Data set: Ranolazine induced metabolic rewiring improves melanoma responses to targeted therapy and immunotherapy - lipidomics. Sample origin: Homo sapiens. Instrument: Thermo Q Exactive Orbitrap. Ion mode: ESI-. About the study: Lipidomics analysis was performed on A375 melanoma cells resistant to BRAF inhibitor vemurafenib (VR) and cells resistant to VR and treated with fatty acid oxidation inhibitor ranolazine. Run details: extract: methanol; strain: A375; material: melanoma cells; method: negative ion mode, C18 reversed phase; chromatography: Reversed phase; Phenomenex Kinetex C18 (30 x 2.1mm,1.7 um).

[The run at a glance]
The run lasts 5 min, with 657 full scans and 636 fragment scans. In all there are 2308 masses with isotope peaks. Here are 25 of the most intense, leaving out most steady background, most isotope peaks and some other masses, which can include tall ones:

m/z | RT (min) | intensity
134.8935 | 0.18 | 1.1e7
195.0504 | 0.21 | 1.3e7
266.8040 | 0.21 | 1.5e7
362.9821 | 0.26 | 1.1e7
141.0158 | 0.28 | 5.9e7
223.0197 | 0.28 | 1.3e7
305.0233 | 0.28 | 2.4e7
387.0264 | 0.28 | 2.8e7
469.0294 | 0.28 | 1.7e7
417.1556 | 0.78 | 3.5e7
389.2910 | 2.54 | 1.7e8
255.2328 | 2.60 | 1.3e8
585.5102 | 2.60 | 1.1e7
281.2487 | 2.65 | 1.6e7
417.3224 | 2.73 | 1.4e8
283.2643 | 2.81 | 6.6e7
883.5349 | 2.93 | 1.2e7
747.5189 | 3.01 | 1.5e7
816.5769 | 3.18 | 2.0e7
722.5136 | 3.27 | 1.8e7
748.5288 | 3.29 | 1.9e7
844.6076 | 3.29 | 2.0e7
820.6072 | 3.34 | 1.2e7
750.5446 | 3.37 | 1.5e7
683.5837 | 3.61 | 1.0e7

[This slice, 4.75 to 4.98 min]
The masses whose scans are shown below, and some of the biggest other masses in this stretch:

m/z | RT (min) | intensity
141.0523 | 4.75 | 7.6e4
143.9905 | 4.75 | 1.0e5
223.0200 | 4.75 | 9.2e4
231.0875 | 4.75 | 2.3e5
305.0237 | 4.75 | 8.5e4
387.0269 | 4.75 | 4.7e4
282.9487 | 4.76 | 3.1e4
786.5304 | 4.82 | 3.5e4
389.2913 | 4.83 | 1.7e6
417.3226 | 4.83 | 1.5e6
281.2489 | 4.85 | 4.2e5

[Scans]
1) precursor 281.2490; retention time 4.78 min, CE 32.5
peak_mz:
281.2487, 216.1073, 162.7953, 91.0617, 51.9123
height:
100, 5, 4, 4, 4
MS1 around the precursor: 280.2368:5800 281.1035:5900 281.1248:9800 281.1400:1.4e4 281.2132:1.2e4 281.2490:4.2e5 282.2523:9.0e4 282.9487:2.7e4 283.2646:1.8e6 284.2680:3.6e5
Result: The ion is C18H33O2-.

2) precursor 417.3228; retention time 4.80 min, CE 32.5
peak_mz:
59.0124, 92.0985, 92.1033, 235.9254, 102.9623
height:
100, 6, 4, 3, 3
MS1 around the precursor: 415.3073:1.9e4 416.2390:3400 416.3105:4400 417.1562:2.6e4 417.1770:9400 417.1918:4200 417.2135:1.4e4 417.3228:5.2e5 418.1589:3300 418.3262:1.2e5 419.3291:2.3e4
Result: Best ion formula, uncertain: C23H45O6-. A better scan would help confirm this.

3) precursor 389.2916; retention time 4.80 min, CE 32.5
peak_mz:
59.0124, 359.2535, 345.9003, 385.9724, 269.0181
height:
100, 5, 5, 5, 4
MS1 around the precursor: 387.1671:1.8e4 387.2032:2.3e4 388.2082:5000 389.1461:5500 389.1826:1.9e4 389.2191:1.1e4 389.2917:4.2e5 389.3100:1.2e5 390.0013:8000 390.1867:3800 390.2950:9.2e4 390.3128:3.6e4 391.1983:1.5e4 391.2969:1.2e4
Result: Best ion formula, uncertain: C21H41O6-. A better scan would help confirm this.

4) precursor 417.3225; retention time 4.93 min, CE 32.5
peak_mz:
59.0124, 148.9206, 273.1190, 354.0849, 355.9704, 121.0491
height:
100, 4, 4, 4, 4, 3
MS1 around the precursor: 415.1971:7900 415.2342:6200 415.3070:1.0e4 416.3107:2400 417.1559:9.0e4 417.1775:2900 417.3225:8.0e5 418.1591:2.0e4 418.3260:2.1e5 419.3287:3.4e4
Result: Best ion formula, uncertain: C23H45O6-.

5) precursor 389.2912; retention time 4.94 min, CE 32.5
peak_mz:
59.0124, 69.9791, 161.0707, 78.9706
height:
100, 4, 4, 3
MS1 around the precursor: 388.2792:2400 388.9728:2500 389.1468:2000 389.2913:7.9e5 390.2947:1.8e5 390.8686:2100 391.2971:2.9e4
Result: Best ion formula, uncertain: C21H41O6-.

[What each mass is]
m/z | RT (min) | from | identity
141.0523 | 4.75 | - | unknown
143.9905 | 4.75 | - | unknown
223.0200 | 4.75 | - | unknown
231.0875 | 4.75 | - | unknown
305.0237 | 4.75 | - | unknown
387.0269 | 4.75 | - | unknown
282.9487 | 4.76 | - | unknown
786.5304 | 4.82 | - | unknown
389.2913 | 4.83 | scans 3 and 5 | tentatively C21H41O6-
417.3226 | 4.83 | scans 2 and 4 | tentatively C23H45O6-
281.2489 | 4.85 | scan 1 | probably C18H33O2-